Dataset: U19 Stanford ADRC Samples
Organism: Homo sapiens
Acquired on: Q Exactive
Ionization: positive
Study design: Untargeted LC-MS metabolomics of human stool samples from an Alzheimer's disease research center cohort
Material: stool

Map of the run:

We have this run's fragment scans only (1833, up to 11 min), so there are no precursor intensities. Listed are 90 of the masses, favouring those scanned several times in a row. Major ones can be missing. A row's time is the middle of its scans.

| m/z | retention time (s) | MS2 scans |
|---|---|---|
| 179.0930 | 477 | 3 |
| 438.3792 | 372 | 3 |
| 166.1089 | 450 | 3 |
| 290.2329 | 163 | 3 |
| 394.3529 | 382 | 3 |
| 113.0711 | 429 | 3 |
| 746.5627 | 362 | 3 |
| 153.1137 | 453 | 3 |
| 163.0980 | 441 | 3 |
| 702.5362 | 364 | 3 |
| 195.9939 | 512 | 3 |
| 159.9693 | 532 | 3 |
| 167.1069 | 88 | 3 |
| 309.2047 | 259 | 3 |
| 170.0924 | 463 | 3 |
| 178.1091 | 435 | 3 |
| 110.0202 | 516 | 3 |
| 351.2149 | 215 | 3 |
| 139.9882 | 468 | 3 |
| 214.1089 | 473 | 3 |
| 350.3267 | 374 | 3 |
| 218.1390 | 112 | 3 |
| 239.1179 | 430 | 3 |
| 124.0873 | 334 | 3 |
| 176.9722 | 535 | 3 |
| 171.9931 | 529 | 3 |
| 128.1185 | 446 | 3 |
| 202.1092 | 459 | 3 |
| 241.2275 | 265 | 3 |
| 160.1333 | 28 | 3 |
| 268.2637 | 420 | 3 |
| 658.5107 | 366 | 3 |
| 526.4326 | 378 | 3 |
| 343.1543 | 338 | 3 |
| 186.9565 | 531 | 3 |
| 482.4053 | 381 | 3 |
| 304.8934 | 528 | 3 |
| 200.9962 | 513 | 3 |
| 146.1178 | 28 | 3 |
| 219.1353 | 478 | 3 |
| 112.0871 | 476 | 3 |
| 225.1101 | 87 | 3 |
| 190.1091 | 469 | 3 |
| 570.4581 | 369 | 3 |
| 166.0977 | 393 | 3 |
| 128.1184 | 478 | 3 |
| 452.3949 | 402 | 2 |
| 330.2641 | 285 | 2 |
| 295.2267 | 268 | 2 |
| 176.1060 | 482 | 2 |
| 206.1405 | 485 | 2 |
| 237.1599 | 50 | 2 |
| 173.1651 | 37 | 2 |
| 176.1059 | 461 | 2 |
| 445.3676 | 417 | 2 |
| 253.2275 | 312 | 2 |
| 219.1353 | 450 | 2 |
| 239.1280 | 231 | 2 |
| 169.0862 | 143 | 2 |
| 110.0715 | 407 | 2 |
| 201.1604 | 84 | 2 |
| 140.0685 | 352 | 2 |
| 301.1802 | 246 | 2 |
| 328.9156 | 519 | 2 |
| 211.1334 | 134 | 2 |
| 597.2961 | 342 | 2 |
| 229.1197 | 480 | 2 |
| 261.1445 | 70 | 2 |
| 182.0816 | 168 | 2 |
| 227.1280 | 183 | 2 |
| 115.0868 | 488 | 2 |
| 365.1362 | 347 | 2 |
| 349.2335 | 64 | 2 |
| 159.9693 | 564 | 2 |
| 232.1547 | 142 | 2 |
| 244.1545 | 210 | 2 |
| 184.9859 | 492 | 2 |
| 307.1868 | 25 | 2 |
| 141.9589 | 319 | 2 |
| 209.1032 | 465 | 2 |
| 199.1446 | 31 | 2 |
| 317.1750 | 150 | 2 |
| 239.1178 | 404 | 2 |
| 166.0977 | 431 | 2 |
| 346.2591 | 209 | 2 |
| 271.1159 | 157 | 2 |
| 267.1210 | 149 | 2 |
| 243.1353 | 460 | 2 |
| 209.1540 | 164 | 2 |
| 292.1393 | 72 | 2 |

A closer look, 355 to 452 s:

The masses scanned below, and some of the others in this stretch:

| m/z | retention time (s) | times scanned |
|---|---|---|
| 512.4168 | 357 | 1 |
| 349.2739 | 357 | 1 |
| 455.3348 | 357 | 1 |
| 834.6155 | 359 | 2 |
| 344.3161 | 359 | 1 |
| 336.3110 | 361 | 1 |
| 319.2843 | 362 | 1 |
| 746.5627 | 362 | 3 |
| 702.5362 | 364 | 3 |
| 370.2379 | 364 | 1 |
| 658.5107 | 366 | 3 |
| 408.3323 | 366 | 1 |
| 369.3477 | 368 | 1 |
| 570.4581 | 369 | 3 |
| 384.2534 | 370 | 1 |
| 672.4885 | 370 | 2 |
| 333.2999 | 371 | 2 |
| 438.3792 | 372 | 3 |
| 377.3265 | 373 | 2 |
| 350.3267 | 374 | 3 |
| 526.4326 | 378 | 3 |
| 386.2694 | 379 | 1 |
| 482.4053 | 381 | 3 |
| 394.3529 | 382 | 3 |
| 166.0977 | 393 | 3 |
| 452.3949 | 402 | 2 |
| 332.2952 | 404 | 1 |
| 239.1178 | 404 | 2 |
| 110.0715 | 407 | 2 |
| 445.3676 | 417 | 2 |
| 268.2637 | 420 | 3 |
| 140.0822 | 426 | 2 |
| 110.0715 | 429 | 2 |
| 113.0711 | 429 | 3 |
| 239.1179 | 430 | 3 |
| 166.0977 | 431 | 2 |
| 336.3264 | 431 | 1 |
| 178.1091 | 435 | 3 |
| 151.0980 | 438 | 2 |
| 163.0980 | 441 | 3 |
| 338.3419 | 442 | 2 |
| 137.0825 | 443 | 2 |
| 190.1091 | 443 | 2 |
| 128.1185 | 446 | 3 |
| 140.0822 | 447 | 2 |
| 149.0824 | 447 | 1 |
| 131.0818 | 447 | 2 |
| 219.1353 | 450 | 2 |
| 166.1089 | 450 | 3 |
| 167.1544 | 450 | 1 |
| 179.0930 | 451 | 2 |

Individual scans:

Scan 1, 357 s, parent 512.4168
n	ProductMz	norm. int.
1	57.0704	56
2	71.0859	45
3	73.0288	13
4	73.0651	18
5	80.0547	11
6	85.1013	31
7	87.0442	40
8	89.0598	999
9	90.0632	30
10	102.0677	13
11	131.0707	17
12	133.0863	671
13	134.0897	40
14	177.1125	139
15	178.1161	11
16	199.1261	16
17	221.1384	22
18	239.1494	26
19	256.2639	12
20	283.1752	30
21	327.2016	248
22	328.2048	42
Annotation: Ion C26H58NO8+, likely [M+NH4]+ of C26H54O8; structure open. Estimated probability 0.95.
Fragment ions: 327.2016 C14H31O8+; 177.1125 C8H17O4+; 133.0863 C6H13O3+; 89.0598 C4H9O2+; 71.0859 C5H11+; 57.0704 C4H9+

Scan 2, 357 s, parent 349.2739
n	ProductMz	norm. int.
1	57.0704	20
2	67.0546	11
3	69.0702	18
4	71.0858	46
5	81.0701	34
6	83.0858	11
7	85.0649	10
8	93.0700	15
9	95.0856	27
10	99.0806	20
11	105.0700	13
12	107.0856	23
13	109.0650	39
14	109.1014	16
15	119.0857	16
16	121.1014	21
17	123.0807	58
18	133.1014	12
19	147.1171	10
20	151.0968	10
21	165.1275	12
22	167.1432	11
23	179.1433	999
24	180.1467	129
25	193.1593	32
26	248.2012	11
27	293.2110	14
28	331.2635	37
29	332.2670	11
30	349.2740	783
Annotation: Ion formula C22H37O3+; adduct and structure open. Estimated probability 1.00.
Fragment ions: 349.2740 C22H37O3+ precursor; 179.1433 C12H19O+; 123.0807 C8H11O+; 71.0858 C5H11+

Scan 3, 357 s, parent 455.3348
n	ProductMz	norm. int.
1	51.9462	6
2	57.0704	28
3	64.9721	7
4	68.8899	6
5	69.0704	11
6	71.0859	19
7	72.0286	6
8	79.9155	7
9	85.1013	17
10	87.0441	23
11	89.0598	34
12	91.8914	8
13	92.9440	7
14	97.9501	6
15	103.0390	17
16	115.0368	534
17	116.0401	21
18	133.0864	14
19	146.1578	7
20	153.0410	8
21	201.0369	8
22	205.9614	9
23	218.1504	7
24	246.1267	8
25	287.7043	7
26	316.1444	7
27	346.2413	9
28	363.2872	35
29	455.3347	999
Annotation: Ion C24H48NaO6+, likely [M+Na]+ of C24H48O6; structure open. Estimated probability 0.95.
Fragment ions: 455.3347 C24H48NaO6+ precursor; 363.2872 C21H40NaO3+ (C3H8O3 lost); 115.0368 C3H8NaO3+; 87.0441 C4H7O2+; 57.0704 C4H9+

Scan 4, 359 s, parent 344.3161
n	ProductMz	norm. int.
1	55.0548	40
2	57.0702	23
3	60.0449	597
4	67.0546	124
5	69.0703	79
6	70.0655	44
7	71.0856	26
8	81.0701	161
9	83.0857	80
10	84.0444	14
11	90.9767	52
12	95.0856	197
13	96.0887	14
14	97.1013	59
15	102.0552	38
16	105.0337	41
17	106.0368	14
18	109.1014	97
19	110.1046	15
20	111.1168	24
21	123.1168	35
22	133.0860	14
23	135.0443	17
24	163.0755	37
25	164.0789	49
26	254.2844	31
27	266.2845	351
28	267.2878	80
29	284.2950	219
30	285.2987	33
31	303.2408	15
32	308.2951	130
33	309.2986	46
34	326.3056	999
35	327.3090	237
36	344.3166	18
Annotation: [M+H]+ of Cer 20:0;O2, C20H41NO3. Estimated probability 0.91.
Fragment ions: 344.3166 C20H42NO3+ precursor; 326.3056 C20H40NO2+ (H2O lost); 308.2951 C20H38NO+ (2 H2O lost); 284.2950 C18H38NO+ (C2H4O2 lost); 266.2845 C18H36N+ (C2H6O3 lost); 109.1014 C8H13+; 97.1013 C7H13+; 95.0856 C7H11+; 83.0857 C6H11+; 81.0701 C6H9+; 70.0655 C4H8N+; 69.0703 C5H9+; 67.0546 C5H7+; 60.0449 C2H6NO+; 55.0548 C4H7+

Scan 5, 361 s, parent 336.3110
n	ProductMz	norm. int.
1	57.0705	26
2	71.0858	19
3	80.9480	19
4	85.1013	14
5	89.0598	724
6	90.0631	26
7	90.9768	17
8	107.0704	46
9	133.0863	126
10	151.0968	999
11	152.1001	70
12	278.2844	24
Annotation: Likely Triethylene Glycol Monododecyl Ether, CCCCCCCCCCCCOCCOCCOCCO or a close isomer (C18H38O4, [M+NH4]+). Estimated probability 0.78.
Fragment ions: 151.0968 C6H15O4+; 107.0704 C4H11O3+

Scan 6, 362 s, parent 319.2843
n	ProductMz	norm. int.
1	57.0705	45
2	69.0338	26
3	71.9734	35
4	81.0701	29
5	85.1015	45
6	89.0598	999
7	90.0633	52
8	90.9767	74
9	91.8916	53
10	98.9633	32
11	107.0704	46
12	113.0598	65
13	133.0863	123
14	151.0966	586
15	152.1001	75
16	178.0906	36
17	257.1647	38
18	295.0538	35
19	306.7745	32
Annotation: Comes out with scan 5, and together they fit one molecule, C18H38O4, as [M+NH4]+ there and [M+H]+ here. [M+H]+ of C18H38O4. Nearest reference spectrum Triethylene Glycol Monododecyl Ether, CCCCCCCCCCCCOCCOCCOCCO; the fit is partial, so an isomer is as likely. Chain isomers are possible.
Fragment ions: 151.0966 C6H15O4+; 107.0704 C4H11O3+; 85.1015 C6H13+; 57.0705 C4H9+

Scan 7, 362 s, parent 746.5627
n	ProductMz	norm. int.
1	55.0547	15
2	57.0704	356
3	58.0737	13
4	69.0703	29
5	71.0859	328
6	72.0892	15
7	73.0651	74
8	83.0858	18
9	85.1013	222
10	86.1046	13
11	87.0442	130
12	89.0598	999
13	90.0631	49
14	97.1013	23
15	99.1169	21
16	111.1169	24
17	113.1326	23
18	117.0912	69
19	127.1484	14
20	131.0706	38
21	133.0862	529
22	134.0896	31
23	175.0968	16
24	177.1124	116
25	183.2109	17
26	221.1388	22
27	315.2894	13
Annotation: Ion C37H80NO13+, likely [M+NH4]+ of C37H76O13; structure open. Estimated probability 0.98.
Fragment ions: 177.1124 C8H17O4+; 133.0862 C6H13O3+; 117.0912 C6H13O2+; 89.0598 C4H9O2+; 87.0442 C4H7O2+; 85.1013 C6H13+; 73.0651 C4H9O+; 71.0859 C5H11+; 57.0704 C4H9+

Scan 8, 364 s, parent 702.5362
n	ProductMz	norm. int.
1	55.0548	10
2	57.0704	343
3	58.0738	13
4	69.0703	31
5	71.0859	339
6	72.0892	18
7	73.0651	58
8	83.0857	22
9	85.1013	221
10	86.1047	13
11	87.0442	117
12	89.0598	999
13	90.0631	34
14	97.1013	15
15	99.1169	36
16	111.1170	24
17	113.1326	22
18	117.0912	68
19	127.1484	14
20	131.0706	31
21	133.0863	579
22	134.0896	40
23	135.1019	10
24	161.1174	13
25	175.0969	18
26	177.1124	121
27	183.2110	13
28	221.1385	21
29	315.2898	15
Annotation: Ion C35H76NO12+, likely [M+NH4]+ of C35H72O12; structure open. Estimated probability 0.96.
Fragment ions: 177.1124 C8H17O4+; 133.0863 C6H13O3+; 117.0912 C6H13O2+; 89.0598 C4H9O2+; 87.0442 C4H7O2+; 85.1013 C6H13+; 73.0651 C4H9O+; 71.0859 C5H11+; 57.0704 C4H9+

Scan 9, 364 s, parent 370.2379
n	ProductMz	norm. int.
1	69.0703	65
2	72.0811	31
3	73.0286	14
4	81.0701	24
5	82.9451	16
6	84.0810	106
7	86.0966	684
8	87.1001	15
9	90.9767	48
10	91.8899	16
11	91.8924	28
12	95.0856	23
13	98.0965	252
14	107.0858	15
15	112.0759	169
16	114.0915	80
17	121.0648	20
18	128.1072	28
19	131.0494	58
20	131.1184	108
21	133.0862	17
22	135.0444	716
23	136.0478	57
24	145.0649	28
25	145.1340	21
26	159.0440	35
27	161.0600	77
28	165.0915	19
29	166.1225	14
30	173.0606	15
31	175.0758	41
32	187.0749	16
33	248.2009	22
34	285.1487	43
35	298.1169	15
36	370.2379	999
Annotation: Level 3: related to the [M+H]+ ion of piperettine, O=C(CCCCC=Cc1ccc2c(c1)OCO2)N1CCCCC1, with +C4H6 (+54.0470 Da). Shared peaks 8, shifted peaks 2. So [M+H]+ of C23H31NO3. The formula is firmer than the structure.
Fragment ions: 370.2379 C23H32NO3+ precursor; 285.1487 C18H21O3+ (C5H11N lost); 248.2009 C16H26NO+; 187.0749 C12H11O2+; 166.1225 C10H16NO+; 145.0649 C10H9O+; 135.0444 C8H7O2+; 112.0759 C6H10NO+; 98.0965 C6H12N+; 86.0966 C5H12N+; 84.0810 C5H10N+; 81.0701 C6H9+

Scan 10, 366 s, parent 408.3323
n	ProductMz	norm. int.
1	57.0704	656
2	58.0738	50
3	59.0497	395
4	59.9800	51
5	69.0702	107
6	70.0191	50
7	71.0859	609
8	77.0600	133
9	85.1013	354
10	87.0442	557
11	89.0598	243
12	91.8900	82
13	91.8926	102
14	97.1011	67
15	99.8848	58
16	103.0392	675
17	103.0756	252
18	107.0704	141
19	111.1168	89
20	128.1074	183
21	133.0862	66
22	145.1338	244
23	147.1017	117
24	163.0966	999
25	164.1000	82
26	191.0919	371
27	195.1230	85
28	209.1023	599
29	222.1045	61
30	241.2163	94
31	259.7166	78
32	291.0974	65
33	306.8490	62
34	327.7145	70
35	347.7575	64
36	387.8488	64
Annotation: Ion C21H46NO6+, likely [M+NH4]+ of C21H42O6; structure open. Estimated probability 0.97.
Fragment ions: 209.1023 C8H17O6+; 195.1230 C8H19O5+; 191.0919 C8H15O5+; 163.0966 C7H15O4+; 147.1017 C7H15O3+; 111.1168 C8H15+; 107.0704 C4H11O3+; 103.0756 C5H11O2+; 103.0392 C4H7O3+; 97.1011 C7H13+; 87.0442 C4H7O2+; 85.1013 C6H13+; 77.0600 C3H9O2+; 71.0859 C5H11+; 69.0702 C5H9+; 59.0497 C3H7O+; 57.0704 C4H9+

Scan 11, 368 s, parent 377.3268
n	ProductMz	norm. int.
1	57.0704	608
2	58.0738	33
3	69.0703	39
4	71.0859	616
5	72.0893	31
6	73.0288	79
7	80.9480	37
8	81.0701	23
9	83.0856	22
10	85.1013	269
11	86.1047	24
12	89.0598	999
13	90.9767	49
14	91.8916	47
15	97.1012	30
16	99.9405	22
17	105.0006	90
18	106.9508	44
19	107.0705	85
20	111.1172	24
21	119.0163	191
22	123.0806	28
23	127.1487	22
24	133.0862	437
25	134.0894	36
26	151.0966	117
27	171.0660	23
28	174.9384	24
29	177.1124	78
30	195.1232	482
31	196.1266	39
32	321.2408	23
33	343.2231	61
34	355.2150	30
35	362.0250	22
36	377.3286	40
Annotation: Tentatively 2-[2-[2-(2-tridecoxyethoxy)ethoxy]ethoxy]ethanol, CCCCCCCCCCCCCOCCOCCOCCOCCO or a related isomer (C21H44O5, [M+H]+). Estimated probability 0.57.
Fragment ions: 377.3286 C21H45O5+ precursor; 195.1232 C8H19O5+; 151.0966 C6H15O4+; 107.0705 C4H11O3+; 85.1013 C6H13+; 73.0288 C3H5O2+; 71.0859 C5H11+; 57.0704 C4H9+

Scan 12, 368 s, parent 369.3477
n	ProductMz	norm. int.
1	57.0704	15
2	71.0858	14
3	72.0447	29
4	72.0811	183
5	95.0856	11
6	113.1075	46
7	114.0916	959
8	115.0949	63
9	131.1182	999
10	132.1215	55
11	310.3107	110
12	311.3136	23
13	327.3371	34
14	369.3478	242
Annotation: Tentatively CCCCCCCCCCCCCCCC(=O)NCCCCNC(C)=O or a related isomer (C22H44N2O2, [M+H]+). The candidate was generated in silico. Estimated probability 0.79.
Fragment ions: 369.3478 C22H45N2O2+ precursor; 310.3107 C20H40NO+ (C2H5NO lost); 131.1182 C6H15N2O+; 114.0916 C6H12NO+; 113.1075 C6H13N2+; 72.0811 C4H10N+

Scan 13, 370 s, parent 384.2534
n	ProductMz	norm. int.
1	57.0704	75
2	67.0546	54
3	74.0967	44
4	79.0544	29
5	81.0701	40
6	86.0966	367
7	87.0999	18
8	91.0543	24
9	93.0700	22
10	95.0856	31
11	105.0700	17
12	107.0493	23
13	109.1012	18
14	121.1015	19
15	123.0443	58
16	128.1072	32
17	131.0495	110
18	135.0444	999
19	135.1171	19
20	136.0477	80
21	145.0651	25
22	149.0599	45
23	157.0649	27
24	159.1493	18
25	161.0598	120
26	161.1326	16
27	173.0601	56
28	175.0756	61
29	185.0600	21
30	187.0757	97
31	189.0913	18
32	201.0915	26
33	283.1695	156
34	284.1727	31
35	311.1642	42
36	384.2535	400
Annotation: Neutral formula C24H33NO3 ([M+H]+); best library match guineensine, SMILES CC(C)CNC(=O)C=CC=CCCCCCCC=Cc1ccc2c(c1)OCO2. Branching and double-bond position are not determined by this spectrum.
Fragment ions: 384.2535 C24H34NO3+ precursor; 311.1642 C20H23O3+ (C4H11N lost); 283.1695 C19H23O2+; 201.0915 C13H13O2+; 189.0913 C12H13O2+; 187.0757 C12H11O2+; 185.0600 C12H9O2+; 175.0756 C11H11O2+; 173.0601 C11H9O2+; 161.0598 C10H9O2+; 149.0599 C9H9O2+; 135.0444 C8H7O2+; 131.0495 C9H7O+; 128.1072 C7H14NO+; 123.0443 C7H7O2+; 109.1012 C8H13+; 107.0493 C7H7O+; 95.0856 C7H11+; 91.0543 C7H7+; 86.0966 C5H12N+; 81.0701 C6H9+; 74.0967 C4H12N+; 67.0546 C5H7+; 57.0704 C4H9+

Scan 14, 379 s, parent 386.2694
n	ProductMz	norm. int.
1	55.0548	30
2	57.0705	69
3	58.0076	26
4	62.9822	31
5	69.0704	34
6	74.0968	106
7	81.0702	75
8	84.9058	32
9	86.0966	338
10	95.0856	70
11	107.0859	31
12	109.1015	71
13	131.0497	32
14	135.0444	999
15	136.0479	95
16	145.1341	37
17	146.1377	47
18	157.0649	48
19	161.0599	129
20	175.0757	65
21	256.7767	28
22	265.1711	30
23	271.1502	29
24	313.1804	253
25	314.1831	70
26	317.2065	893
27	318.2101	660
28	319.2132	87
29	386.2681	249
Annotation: Tentatively CC(C)CNC(=O)C=CCCCCCCCCC=Cc1ccc2c(c1)OCO2 or a related isomer (C24H35NO3, [M+H]+). Estimated probability 0.50. Likely class: Benzodioxoles.
Fragment ions: 386.2681 C24H36NO3+ precursor; 313.1804 C20H25O3+ (C4H11N lost); 175.0757 C11H11O2+; 161.0599 C10H9O2+; 157.0649 C11H9O+; 135.0444 C8H7O2+; 109.1015 C8H13+; 95.0856 C7H11+; 86.0966 C5H12N+; 81.0702 C6H9+; 74.0968 C4H12N+; 57.0705 C4H9+

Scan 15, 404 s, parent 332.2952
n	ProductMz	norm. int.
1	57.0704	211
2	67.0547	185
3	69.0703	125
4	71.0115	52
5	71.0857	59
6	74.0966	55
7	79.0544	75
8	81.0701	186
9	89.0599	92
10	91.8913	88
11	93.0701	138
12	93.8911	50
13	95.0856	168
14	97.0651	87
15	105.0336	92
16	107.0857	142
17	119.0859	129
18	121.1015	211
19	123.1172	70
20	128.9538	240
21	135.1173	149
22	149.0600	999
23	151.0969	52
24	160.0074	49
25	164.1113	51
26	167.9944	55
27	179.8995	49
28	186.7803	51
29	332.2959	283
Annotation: Ion formula probably C22H38NO+. Estimated probability 0.52.
Fragment ions: 332.2959 C22H38NO+ precursor; 135.1173 C10H15+; 123.1172 C9H15+; 121.1015 C9H13+; 119.0859 C9H11+; 107.0857 C8H11+; 105.0336 C7H5O+; 97.0651 C6H9O+; 95.0856 C7H11+; 93.0701 C7H9+; 81.0701 C6H9+; 79.0544 C6H7+; 74.0966 C4H12N+; 71.0857 C5H11+; 69.0703 C5H9+; 67.0547 C5H7+; 57.0704 C4H9+

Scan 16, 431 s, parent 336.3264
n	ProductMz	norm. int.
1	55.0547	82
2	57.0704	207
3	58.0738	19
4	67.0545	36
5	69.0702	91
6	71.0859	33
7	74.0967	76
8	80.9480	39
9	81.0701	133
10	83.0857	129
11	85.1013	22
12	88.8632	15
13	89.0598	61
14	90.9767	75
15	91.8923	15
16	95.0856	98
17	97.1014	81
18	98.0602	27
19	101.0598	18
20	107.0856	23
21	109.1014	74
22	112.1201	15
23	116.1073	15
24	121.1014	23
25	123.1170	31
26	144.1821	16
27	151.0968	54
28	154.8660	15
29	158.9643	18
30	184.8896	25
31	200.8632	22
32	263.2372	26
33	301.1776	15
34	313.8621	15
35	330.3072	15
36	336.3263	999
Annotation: Ion formula probably C22H42NO+. Estimated probability 0.82.
Fragment ions: 336.3263 C22H42NO+ precursor; 263.2372 C18H31O+ (C4H11N lost); 123.1170 C9H15+; 121.1014 C9H13+; 116.1073 C6H14NO+; 109.1014 C8H13+; 107.0856 C8H11+; 98.0602 C5H8NO+; 97.1014 C7H13+; 95.0856 C7H11+; 85.1013 C6H13+; 83.0857 C6H11+; 81.0701 C6H9+; 74.0967 C4H12N+; 71.0859 C5H11+; 69.0702 C5H9+; 67.0545 C5H7+; 57.0704 C4H9+; 55.0547 C4H7+

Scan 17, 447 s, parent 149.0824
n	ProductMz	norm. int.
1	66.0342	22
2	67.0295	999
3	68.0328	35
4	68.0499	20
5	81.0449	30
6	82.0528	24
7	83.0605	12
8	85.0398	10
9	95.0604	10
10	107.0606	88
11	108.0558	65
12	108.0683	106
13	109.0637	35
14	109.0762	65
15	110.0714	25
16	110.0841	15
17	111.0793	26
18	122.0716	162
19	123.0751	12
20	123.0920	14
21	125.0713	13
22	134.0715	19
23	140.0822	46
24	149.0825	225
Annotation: Ion C7H9N4+, likely [M+H]+ of C7H8N4; structure open. Estimated probability 0.80.
Fragment ions: 149.0825 C7H9N4+ precursor; 122.0716 C6H8N3+ (HCN lost); 109.0762 C6H9N2+ (CN2 lost); 108.0683 C6H8N2+•; 108.0558 C5H6N3+ (C2H3N lost); 107.0606 C6H7N2+ (CH2N2 lost); 67.0295 C3H3N2+ (C4H6N2 lost)
Ranked candidates for C7H8N4 [M+H]+: (2,6-dimethylpyrimidin-4-yl)cyanamide, Cc1cc(NC#N)nc(C)n1 (23%); (4,6-Dimethylpyrimidin-2-yl)cyanamide, Cc1cc(C)nc(NC#N)n1 (14%); 5,7-dimethyl-[1,2,4]triazolo[1,5-a]pyrimidine, Cc1cc(C)n2ncnc2n1 (10%); something else (53%)

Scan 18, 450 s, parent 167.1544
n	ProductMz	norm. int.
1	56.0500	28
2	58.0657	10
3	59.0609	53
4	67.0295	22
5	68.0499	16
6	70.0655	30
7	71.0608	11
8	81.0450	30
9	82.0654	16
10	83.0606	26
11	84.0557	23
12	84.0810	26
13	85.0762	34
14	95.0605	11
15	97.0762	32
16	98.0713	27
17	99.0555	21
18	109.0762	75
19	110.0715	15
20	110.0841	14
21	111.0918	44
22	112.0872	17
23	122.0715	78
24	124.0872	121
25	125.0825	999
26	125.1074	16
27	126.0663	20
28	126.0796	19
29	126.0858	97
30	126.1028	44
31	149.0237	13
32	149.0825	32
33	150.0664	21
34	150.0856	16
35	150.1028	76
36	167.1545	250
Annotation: Ion formula probably C10H19N2+. This spectrum alone may not be enough to confirm it. Much of the strong signal is not assigned to this ion.

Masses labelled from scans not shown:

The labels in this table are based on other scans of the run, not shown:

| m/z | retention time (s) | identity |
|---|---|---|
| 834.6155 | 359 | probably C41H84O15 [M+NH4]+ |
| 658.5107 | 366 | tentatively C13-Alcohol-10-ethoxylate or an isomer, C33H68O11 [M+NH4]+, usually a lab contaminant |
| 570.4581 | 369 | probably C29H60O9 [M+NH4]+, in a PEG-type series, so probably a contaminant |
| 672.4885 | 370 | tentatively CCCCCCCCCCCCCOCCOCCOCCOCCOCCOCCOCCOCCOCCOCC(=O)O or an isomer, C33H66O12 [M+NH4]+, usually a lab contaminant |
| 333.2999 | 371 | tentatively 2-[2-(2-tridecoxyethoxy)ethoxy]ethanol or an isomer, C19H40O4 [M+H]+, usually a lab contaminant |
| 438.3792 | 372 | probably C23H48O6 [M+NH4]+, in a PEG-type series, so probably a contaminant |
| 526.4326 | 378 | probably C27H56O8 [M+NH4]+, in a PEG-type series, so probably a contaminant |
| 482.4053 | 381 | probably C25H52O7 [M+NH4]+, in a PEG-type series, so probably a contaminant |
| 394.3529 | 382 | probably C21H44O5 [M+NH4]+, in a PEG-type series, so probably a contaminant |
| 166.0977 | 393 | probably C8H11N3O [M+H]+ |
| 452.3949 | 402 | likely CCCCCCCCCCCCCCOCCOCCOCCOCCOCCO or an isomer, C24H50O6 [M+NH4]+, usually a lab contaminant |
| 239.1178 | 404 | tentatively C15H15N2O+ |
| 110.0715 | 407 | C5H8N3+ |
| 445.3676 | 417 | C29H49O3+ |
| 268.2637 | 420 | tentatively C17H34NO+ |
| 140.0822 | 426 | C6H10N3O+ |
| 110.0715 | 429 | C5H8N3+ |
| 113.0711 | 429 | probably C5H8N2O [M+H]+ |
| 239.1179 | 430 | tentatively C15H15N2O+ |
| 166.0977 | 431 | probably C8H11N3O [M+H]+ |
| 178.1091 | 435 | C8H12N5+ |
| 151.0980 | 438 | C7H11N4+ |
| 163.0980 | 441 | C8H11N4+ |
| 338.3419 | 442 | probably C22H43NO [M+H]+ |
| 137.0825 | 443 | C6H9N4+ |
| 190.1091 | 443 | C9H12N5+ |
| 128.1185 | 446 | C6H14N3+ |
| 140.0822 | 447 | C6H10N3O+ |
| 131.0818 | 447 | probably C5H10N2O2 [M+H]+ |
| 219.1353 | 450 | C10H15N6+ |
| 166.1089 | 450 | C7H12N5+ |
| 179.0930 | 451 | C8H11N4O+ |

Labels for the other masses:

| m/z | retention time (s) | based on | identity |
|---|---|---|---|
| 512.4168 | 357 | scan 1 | probably C26H54O8 [M+NH4]+, in a PEG-type series, so probably a contaminant |
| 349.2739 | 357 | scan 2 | C22H37O3+ |
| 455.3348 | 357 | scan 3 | probably C24H48O6 [M+Na]+ |
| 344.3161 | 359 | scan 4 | Cer 20:0;O2, C20H41NO3 [M+H]+ |
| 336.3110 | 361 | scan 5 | likely Triethylene Glycol Monododecyl Ether or an isomer, C18H38O4 [M+NH4]+, usually a lab contaminant |
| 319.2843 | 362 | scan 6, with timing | probably [M+H]+ of the molecule that gives 336.3110 (likely Triethylene Glycol Monododecyl Ether or an isomer), usually a lab contaminant |
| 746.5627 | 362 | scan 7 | probably C37H76O13 [M+NH4]+ |
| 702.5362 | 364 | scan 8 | probably C35H72O12 [M+NH4]+ |
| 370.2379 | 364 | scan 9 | probably C23H31NO3 [M+H]+ |
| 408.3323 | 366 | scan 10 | probably C21H42O6 [M+NH4]+, in a PEG-type series, so probably a contaminant |
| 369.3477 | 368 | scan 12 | tentatively CCCCCCCCCCCCCCCC(=O)NCCCCNC(C)=O or an isomer, C22H44N2O2 [M+H]+ |
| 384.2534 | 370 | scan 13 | putatively guineensine or an isomer, C24H33NO3 [M+H]+ |
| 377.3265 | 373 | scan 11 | tentatively 2-[2-[2-(2-tridecoxyethoxy)ethoxy]ethoxy]ethanol or an isomer, C21H44O5 [M+H]+, usually a lab contaminant |
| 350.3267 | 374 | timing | probably [M+NH4]+ of the molecule that gives 333.2999 (tentatively 2-[2-(2-tridecoxyethoxy)ethoxy]ethanol or an isomer), usually a lab contaminant |
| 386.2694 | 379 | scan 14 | tentatively CC(C)CNC(=O)C=CCCCCCCCCC=Cc1ccc2c(c1)OCO2 or an isomer, C24H35NO3 [M+H]+ |
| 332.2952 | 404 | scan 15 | tentatively C22H38NO+ |
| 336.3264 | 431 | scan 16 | tentatively C22H42NO+ |
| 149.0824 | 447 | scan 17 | probably C7H8N4 [M+H]+ |
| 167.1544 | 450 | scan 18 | tentatively C10H19N2+ (the spectrum may be mixed) |

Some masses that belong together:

- At 361 s, 2 masses probably come from one molecule, likely Triethylene Glycol Monododecyl Ether or an isomer (C18H38O4), usually a lab contaminant: 336.3110 [M+NH4]+ and 319.2843 [M+H]+.
- At 371 s, 2 masses probably come from one molecule, tentatively 2-[2-(2-tridecoxyethoxy)ethoxy]ethanol or an isomer (C19H40O4), usually a lab contaminant: 333.2999 [M+H]+ and 350.3267 [M+NH4]+.